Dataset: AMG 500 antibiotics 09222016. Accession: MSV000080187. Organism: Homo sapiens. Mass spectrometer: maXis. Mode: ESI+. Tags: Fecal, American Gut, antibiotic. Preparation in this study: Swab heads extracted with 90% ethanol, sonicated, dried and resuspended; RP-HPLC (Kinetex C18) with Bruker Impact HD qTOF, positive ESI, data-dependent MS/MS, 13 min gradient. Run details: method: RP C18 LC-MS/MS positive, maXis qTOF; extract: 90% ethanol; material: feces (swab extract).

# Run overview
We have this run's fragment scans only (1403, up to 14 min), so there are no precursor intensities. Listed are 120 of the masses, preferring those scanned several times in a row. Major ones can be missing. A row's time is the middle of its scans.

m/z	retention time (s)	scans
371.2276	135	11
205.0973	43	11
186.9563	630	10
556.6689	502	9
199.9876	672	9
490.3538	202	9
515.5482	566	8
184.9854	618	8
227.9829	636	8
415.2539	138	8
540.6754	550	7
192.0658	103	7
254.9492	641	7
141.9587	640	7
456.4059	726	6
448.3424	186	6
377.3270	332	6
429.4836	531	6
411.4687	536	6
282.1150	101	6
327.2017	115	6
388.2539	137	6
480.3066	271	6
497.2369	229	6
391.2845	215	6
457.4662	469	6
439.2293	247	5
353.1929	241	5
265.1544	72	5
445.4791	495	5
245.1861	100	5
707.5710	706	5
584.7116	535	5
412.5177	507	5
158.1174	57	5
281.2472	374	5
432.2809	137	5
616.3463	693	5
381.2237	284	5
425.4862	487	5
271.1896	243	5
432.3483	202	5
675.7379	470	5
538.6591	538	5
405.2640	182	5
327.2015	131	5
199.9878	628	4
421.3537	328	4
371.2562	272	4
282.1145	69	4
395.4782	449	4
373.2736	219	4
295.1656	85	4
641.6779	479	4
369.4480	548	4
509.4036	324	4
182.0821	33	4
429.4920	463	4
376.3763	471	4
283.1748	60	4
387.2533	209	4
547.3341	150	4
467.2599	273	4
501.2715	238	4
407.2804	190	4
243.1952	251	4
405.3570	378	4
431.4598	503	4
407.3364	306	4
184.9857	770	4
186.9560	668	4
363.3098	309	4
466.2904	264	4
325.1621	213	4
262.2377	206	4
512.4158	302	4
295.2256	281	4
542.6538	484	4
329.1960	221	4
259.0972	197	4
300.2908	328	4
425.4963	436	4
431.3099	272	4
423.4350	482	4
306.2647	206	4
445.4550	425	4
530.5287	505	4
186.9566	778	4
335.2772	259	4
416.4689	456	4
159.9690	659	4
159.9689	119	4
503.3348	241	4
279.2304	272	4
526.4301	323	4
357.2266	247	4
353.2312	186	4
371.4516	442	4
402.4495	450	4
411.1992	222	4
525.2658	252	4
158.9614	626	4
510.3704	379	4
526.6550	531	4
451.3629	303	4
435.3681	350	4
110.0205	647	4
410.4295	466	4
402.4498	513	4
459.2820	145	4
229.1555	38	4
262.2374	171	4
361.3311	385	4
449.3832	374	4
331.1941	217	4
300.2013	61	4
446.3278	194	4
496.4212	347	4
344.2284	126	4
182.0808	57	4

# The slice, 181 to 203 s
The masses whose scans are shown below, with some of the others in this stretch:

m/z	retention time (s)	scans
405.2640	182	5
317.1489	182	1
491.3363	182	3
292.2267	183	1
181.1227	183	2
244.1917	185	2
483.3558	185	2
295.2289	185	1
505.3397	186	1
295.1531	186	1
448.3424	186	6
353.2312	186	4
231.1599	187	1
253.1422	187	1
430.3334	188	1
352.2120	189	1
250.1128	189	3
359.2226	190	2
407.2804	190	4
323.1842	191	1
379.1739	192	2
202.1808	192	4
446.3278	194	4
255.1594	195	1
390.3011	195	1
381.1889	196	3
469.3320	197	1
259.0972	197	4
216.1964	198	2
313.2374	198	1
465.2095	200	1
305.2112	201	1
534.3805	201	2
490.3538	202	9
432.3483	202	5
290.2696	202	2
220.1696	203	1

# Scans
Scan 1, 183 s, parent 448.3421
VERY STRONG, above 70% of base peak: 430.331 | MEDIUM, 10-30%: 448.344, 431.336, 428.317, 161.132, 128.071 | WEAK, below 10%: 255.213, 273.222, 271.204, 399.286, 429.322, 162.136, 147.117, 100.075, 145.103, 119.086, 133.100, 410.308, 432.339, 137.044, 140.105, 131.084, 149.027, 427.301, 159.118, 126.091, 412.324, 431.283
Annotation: Composition C27H46NO4+; not identified further. Confidence 1.00. Likely class: Steroids and steroid derivatives.
Peak assignments: m/z 128.071 C6H10NO2+; m/z 161.132 C12H17+; m/z 255.213 C19H27+; m/z 271.204 C19H27O+; m/z 273.222 C19H29O+; m/z 399.286 C26H39O3+; m/z 430.331 C27H44NO3+ loss of H2O; m/z 448.344 C27H46NO4+ precursor

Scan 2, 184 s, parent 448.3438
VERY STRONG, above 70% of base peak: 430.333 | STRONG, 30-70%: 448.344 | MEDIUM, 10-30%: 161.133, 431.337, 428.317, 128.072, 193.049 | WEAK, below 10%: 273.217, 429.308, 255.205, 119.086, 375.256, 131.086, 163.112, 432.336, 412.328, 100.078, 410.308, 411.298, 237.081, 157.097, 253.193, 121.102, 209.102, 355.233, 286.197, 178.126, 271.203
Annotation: Composition C27H46NO4+; not identified further. Confidence 1.00. Likely class: Steroids and steroid derivatives.
Peak assignments: m/z 119.086 C9H11+; m/z 128.072 C6H10NO2+; m/z 131.086 C10H11+; m/z 161.133 C12H17+; m/z 163.112 C11H15O+; m/z 193.049 C10H9O4+; m/z 375.256 C23H35O4+ loss of C4H11N; m/z 430.333 C27H44NO3+ loss of H2O; m/z 448.344 C27H46NO4+ precursor

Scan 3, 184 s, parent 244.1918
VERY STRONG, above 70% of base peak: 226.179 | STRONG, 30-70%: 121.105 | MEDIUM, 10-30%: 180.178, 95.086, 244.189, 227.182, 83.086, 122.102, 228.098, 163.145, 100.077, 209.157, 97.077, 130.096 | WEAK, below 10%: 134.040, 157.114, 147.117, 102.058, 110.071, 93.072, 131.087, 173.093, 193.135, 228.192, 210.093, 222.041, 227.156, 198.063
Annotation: Ion C13H26NO3+, likely [M+H]+ of C13H25NO3; structure open. Confidence 0.97.
Chance of each structure for C13H25NO3 [M+H]+: N-Undecanoylglycine, CCCCCCCCCCC(=O)NCC(=O)O: 0.32; other: 0.68
Peak assignments: m/z 83.086 C6H11+; m/z 95.086 C7H11+; m/z 100.077 C5H10NO+; m/z 147.117 C11H15+; m/z 226.179 C13H24NO2+ loss of H2O; m/z 244.189 C13H26NO3+ precursor

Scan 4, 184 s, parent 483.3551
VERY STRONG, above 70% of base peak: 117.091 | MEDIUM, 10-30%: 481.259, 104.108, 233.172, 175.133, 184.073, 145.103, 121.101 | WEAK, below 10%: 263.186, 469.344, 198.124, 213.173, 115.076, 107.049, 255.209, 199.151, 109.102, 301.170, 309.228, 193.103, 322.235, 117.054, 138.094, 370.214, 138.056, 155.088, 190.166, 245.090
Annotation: Tentatively PPG (8), CC(O)COC(C)COC(C)COC(C)COC(C)COC(C)COC(C)COC(C)CO (C24H50O9, [M+H]+). Confidence 0.65.
Chance of each structure for C24H50O9 [M+H]+: PPG (8), CC(O)COC(C)COC(C)COC(C)COC(C)COC(C)COC(C)COC(C)CO: 0.65; other: 0.35
Peak assignments: m/z 107.049 C7H7O+; m/z 109.102 C8H13+; m/z 115.076 C6H11O2+; m/z 117.054 C5H9O3+; m/z 117.091 C6H13O2+; m/z 121.101 C9H13+; m/z 175.133 C9H19O3+; m/z 193.103 C15H13+; m/z 255.209 C19H27+; m/z 263.186 C13H27O5+; m/z 309.228 C15H33O6+

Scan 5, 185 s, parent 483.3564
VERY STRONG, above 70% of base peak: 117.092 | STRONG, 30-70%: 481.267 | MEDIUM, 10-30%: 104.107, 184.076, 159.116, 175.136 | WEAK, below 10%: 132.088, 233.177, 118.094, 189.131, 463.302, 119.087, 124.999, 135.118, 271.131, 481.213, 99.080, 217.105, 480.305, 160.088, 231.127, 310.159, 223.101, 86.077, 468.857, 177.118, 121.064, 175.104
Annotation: Likely PPG (8), CC(O)COC(C)COC(C)COC(C)COC(C)COC(C)COC(C)COC(C)CO (C24H50O9, [M+H]+). This scan alone may not settle the call. Confidence 0.71.
Chance of each structure for C24H50O9 [M+H]+: PPG (8), CC(O)COC(C)COC(C)COC(C)COC(C)COC(C)COC(C)COC(C)CO: 0.71; CC(O)COC(C)COC(C)COC(C)COCC(C)OCC(C)OCC(C)OCC(C)O: 0.05; other: 0.24
Peak assignments: m/z 99.080 C6H11O+; m/z 117.092 C6H13O2+; m/z 119.087 C9H11+; m/z 121.064 C8H9O+; m/z 135.118 C10H15+; m/z 159.116 C12H15+; m/z 217.105 C10H17O5+

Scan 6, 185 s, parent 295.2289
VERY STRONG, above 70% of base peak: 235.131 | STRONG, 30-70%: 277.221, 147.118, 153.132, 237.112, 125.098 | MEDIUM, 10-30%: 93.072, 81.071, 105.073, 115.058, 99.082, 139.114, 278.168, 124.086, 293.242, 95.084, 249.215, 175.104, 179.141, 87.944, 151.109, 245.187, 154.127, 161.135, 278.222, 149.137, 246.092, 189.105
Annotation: Best ion formula, uncertain: C18H31O3+. This scan alone may not settle the call. Much of the strong signal is not assigned to this ion.

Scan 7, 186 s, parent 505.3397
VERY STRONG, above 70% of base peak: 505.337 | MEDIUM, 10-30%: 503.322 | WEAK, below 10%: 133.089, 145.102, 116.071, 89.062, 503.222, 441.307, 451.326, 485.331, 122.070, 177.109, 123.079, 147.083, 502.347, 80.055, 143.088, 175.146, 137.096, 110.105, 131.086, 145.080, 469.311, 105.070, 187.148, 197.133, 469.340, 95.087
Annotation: Appears at about the same time as scan 5, and together they fit one molecule, C24H50O9, as [M+H]+ there and [M+Na]+ here. Going by this scan only: Neutral losses: HF to 485.331. Fragments with one fitting formula: 145.102 C11H13+, 131.086 C10H11+, 116.071 C5H10NO2+, 105.070 C8H9+, 95.087 C7H11+. Formula: undetermined. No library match.

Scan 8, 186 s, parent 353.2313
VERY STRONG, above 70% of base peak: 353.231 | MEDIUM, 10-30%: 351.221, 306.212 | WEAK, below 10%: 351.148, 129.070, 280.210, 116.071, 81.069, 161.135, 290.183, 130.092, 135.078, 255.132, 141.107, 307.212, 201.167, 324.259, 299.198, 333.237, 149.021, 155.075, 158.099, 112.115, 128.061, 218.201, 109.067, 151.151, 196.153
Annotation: Fragments with one fitting formula: 129.070 C10H9+, 116.071 C5H10NO2+. Formula: undetermined. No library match.

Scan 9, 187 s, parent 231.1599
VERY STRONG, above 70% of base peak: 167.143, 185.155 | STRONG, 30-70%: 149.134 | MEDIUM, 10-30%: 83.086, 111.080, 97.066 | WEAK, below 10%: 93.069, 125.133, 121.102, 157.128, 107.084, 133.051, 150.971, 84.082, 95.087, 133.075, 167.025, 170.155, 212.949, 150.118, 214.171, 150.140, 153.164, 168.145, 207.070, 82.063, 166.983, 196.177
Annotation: Ion C12H23O4+, likely [M+H]+ of C12H22O4; structure open. This scan alone may not settle the call. Confidence 0.92.
Chance of each structure for C12H22O4 [M+H]+: Dodecanedioic acid, O=C(O)CCCCCCCCCCC(=O)O: 0.36; other: 0.64
Peak assignments: m/z 83.086 C6H11+; m/z 93.069 C7H9+; m/z 97.066 C6H9O+; m/z 111.080 C7H11O+; m/z 121.102 C9H13+; m/z 125.133 C9H17+; m/z 153.164 C11H21+ loss of CH2O4; m/z 167.143 C11H19O+ loss of CH2O2 + H2O

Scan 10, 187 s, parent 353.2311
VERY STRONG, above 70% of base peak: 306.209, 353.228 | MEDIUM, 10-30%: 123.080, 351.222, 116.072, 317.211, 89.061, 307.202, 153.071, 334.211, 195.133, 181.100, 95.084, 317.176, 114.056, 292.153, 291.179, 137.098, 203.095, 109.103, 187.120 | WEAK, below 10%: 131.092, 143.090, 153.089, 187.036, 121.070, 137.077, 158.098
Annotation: Neutral losses: 2 H2O to 317.211. Fragments with one fitting formula: 89.061 C4H9O2+. Possible markers: 89.061 (polyethylene glycol unit). Formula: undetermined. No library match.

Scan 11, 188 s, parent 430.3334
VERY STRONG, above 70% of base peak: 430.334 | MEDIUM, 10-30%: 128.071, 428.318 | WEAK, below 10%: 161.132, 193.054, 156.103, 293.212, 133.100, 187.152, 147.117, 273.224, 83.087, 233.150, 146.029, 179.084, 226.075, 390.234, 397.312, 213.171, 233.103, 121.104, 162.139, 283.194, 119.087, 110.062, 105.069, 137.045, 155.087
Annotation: Best ion formula, uncertain: C27H44NO3+. This scan alone may not settle the call.

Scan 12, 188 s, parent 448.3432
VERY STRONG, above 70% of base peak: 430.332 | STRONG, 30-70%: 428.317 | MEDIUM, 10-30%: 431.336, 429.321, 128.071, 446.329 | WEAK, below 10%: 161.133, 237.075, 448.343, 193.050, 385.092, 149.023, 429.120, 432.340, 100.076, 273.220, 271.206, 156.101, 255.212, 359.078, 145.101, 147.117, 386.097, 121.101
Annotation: Composition C27H46NO4+; not identified further. Confidence 1.00. Likely class: Steroids and steroid derivatives.
Peak assignments: m/z 128.071 C6H10NO2+; m/z 161.133 C12H17+; m/z 430.332 C27H44NO3+ loss of H2O; m/z 448.343 C27H46NO4+ precursor

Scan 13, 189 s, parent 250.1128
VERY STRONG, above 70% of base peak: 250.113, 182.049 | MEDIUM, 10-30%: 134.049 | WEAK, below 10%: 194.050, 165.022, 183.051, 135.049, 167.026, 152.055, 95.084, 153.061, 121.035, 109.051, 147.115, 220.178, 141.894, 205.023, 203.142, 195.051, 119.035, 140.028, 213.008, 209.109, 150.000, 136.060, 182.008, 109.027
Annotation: Ion C11H16N5S+, likely [M+H]+ of C11H15N5S; structure open. Confidence 0.96. Likely class: Imidazopyrimidines.
Chance of each structure for C11H15N5S [M+H]+: N-(3-methylbut-2-enyl)-2-methylsulfanyl-7H-purin-6-amine, CSc1nc(NCC=C(C)C)c2[nH]cnc2n1: 0.34; other: 0.66
Peak assignments: m/z 165.022 C6H5N4S+ loss of C5H11N; m/z 182.049 C6H8N5S+ loss of C5H8; m/z 194.050 C7H8N5S+ loss of C4H8; m/z 250.113 C11H16N5S+ precursor

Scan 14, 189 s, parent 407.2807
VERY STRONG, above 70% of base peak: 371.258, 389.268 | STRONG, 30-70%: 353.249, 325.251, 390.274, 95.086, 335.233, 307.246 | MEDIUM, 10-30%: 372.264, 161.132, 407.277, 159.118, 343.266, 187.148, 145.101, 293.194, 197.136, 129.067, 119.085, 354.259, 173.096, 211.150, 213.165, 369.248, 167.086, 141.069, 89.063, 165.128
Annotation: [M+H]+ of C24H38O5; probably 3-alpha-7-beta-12-keto, CC(CCC(=O)O)C1CCC2C3C(O)CC4CC(O)CCC4(C)C3CC(=O)C12C or a near isomer. Confidence 0.74. Likely class: Steroids and steroid derivatives.
Chance of each structure for C24H38O5 [M+H]+: 3-alpha-7-beta-12-keto, CC(CCC(=O)O)C1CCC2C3C(O)CC4CC(O)CCC4(C)C3CC(=O)C12C: 0.24; CC(CCC(=O)O)C1CCC2C3C(=O)CC4CC(O)CCC4(C)C3C(O)CC12C: 0.09; 3alpha,12beta-Dihydroxy-11-oxo-5beta-cholan-24-oic Acid, CC(CCC(=O)O)C1CCC2C3CCC4CC(O)CCC4(C)C3C(=O)C(O)C12C: 0.08; CC(CCC(=O)O)C1CC(=O)C2C3CCC4CC(O)CCC4(C)C3CC(O)C12C: 0.03; other: 0.56
Peak assignments: m/z 95.086 C7H11+; m/z 119.085 C9H11+; m/z 141.069 C11H9+; m/z 145.101 C11H13+; m/z 159.118 C12H15+; m/z 161.132 C12H17+; m/z 165.128 C11H17O+; m/z 167.086 C13H11+; m/z 173.096 C12H13O+; m/z 187.148 C14H19+; m/z 213.165 C16H21+; m/z 307.246 C16H35O5+; m/z 325.251 C23H33O+; m/z 343.266 C23H35O2+ loss of CH2O2 + H2O; m/z 353.249 C24H33O2+ loss of 3 H2O; m/z 371.258 C24H35O3+ loss of 2 H2O; m/z 389.268 C24H37O4+ loss of H2O; m/z 407.277 C24H39O5+ precursor

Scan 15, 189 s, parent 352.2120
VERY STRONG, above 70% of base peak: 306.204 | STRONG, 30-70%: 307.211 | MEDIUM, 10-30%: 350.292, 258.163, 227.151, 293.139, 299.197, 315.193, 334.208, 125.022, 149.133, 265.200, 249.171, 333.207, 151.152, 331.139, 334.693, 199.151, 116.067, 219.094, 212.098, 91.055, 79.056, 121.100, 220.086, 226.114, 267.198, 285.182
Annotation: Composition C19H30NO5+; not identified further.

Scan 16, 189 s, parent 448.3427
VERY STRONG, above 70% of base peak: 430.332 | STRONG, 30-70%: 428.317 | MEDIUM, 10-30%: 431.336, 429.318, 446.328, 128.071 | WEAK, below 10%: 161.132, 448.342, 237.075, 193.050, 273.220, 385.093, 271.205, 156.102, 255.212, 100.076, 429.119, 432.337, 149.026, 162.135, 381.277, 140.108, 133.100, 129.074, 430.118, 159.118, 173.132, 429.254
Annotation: Composition C27H46NO4+; not identified further. Confidence 1.00. Likely class: Steroids and steroid derivatives.
Peak assignments: m/z 128.071 C6H10NO2+; m/z 161.132 C12H17+; m/z 430.332 C27H44NO3+ loss of H2O; m/z 448.342 C27H46NO4+ precursor

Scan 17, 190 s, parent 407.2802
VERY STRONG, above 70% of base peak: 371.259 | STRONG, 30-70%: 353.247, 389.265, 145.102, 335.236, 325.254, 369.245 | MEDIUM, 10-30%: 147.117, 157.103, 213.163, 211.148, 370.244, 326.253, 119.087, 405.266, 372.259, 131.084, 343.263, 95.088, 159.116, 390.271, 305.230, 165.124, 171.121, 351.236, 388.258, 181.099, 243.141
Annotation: Ion C24H39O5+, likely [M+H]+ of C24H38O5; structure open. Confidence 0.84. Likely class: Steroids and steroid derivatives.
Chance of each structure for C24H38O5 [M+H]+: 3beta,7alpha,12alpha-Trihydroxychol-5-en-24-oic Acid, CC(CCC(=O)O)C1CCC2C3C(O)C=C4CC(O)CCC4(C)C3CC(O)C12C: 0.12; 3alpha,12beta-Dihydroxy-11-oxo-5beta-cholan-24-oic Acid, CC(CCC(=O)O)C1CCC2C3CCC4CC(O)CCC4(C)C3C(=O)C(O)C12C: 0.06; 3alpha,9alpha-Dihydroxy-11-oxo-5beta-cholan-24-oic Acid, CC(CCC(=O)O)C1CCC2C3CCC4CC(O)CCC4(C)C3(O)C(=O)CC12C: 0.05; other: 0.77
Peak assignments: m/z 119.087 C9H11+; m/z 145.102 C11H13+; m/z 147.117 C11H15+; m/z 159.116 C12H15+; m/z 211.148 C16H19+; m/z 213.163 C16H21+; m/z 305.230 C16H33O5+; m/z 325.254 C23H33O+; m/z 335.236 C24H31O+; m/z 343.263 C23H35O2+ loss of CH2O2 + H2O; m/z 353.247 C24H33O2+ loss of 3 H2O; m/z 371.259 C24H35O3+ loss of 2 H2O

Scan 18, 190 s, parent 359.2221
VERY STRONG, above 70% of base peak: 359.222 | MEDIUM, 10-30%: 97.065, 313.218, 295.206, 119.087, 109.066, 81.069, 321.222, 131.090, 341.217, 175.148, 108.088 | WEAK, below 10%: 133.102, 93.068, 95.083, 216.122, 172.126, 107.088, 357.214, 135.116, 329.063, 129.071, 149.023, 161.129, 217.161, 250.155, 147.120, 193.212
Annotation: Neutral losses: CH2O2 to 313.218, CH2O2 + H2O to 295.206. Fragments with one fitting formula: 135.116 C10H15+, 133.102 C10H13+, 119.087 C9H11+, 97.065 C6H9O+. Formula: undetermined. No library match.

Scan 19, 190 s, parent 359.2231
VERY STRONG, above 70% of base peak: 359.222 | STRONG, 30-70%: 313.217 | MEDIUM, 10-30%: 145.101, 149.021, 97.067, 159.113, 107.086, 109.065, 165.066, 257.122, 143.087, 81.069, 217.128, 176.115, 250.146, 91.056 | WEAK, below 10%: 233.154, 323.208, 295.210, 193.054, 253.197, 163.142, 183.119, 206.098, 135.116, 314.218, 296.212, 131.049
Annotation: Neutral losses: CH2O2 to 313.217. Fragments with one fitting formula: 107.086 C8H11+. Formula: undetermined. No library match.

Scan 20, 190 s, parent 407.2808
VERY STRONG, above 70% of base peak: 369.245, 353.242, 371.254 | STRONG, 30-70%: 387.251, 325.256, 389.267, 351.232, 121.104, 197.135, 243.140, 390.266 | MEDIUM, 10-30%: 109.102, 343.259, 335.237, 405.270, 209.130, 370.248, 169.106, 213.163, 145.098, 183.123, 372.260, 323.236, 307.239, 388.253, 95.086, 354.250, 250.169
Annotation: Composition C24H39O5+; not identified further. This scan alone may not settle the call.

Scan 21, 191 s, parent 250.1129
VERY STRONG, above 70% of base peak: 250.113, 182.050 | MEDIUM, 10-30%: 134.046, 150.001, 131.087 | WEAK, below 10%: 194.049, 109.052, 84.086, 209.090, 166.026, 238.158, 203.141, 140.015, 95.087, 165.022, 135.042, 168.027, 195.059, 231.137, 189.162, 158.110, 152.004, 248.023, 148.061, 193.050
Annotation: Best ion formula, uncertain: C11H16N5S+. Confidence 0.51.
Chance of each structure for C11H15N5S [M+H]+: N-(3-methylbut-2-enyl)-2-methylsulfanyl-7H-purin-6-amine, CSc1nc(NCC=C(C)C)c2[nH]cnc2n1: 0.34; other: 0.66
Peak assignments: m/z 109.052 C4H5N4+; m/z 134.046 C5H4N5+; m/z 165.022 C6H5N4S+ loss of C5H11N; m/z 182.050 C6H8N5S+ loss of C5H8; m/z 194.049 C7H8N5S+ loss of C4H8; m/z 250.113 C11H16N5S+ precursor

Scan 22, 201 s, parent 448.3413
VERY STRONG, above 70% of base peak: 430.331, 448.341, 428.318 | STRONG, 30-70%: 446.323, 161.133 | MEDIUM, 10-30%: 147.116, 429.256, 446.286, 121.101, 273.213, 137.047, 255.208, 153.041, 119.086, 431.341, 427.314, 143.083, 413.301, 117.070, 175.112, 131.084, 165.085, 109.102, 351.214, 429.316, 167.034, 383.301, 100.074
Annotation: Composition C27H46NO4+; not identified further.

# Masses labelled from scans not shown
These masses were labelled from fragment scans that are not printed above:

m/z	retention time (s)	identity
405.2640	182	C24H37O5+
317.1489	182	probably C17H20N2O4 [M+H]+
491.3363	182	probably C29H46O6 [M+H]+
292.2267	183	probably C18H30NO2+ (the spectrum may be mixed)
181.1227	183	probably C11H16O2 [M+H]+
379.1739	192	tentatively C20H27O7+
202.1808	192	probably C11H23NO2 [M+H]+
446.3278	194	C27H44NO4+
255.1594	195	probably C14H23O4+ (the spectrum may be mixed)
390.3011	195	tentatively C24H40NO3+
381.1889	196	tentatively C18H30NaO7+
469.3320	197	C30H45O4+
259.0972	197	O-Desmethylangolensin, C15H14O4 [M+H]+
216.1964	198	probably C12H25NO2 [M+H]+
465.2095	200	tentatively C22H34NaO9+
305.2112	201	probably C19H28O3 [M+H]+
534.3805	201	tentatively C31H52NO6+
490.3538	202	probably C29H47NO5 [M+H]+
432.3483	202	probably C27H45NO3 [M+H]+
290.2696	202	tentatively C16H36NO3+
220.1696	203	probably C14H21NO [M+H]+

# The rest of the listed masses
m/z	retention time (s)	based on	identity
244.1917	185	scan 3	probably C13H25NO3 [M+H]+
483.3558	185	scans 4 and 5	likely PPG (8), C24H50O9 [M+H]+, usually a lab contaminant
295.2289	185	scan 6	tentatively C18H31O3+ (the spectrum may be mixed)
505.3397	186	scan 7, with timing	probably [M+Na]+ of the molecule that gives 483.3558 (likely PPG (8)), usually a lab contaminant
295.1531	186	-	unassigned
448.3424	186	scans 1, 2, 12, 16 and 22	C27H46NO4+
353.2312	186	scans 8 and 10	unassigned
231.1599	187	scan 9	probably C12H22O4 [M+H]+
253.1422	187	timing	probably [M+Na]+ of the molecule that gives 231.1599 (C12H22O4)
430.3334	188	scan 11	tentatively C27H44NO3+
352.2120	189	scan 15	probably C19H30NO5+
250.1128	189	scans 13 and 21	probably C11H15N5S [M+H]+
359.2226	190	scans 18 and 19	unassigned
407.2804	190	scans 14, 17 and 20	likely 3-alpha-7-beta-12-keto or an isomer, C24H38O5 [M+H]+
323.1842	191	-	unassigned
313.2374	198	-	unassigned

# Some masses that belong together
- At 185 s, 2 masses probably come from one molecule, likely PPG (8) (C24H50O9), usually a lab contaminant: 483.3558 [M+H]+ and 505.3397 [M+Na]+.
- At 187 s, 2 masses probably come from one molecule, C12H22O4: 231.1599 [M+H]+ and 253.1422 [M+Na]+.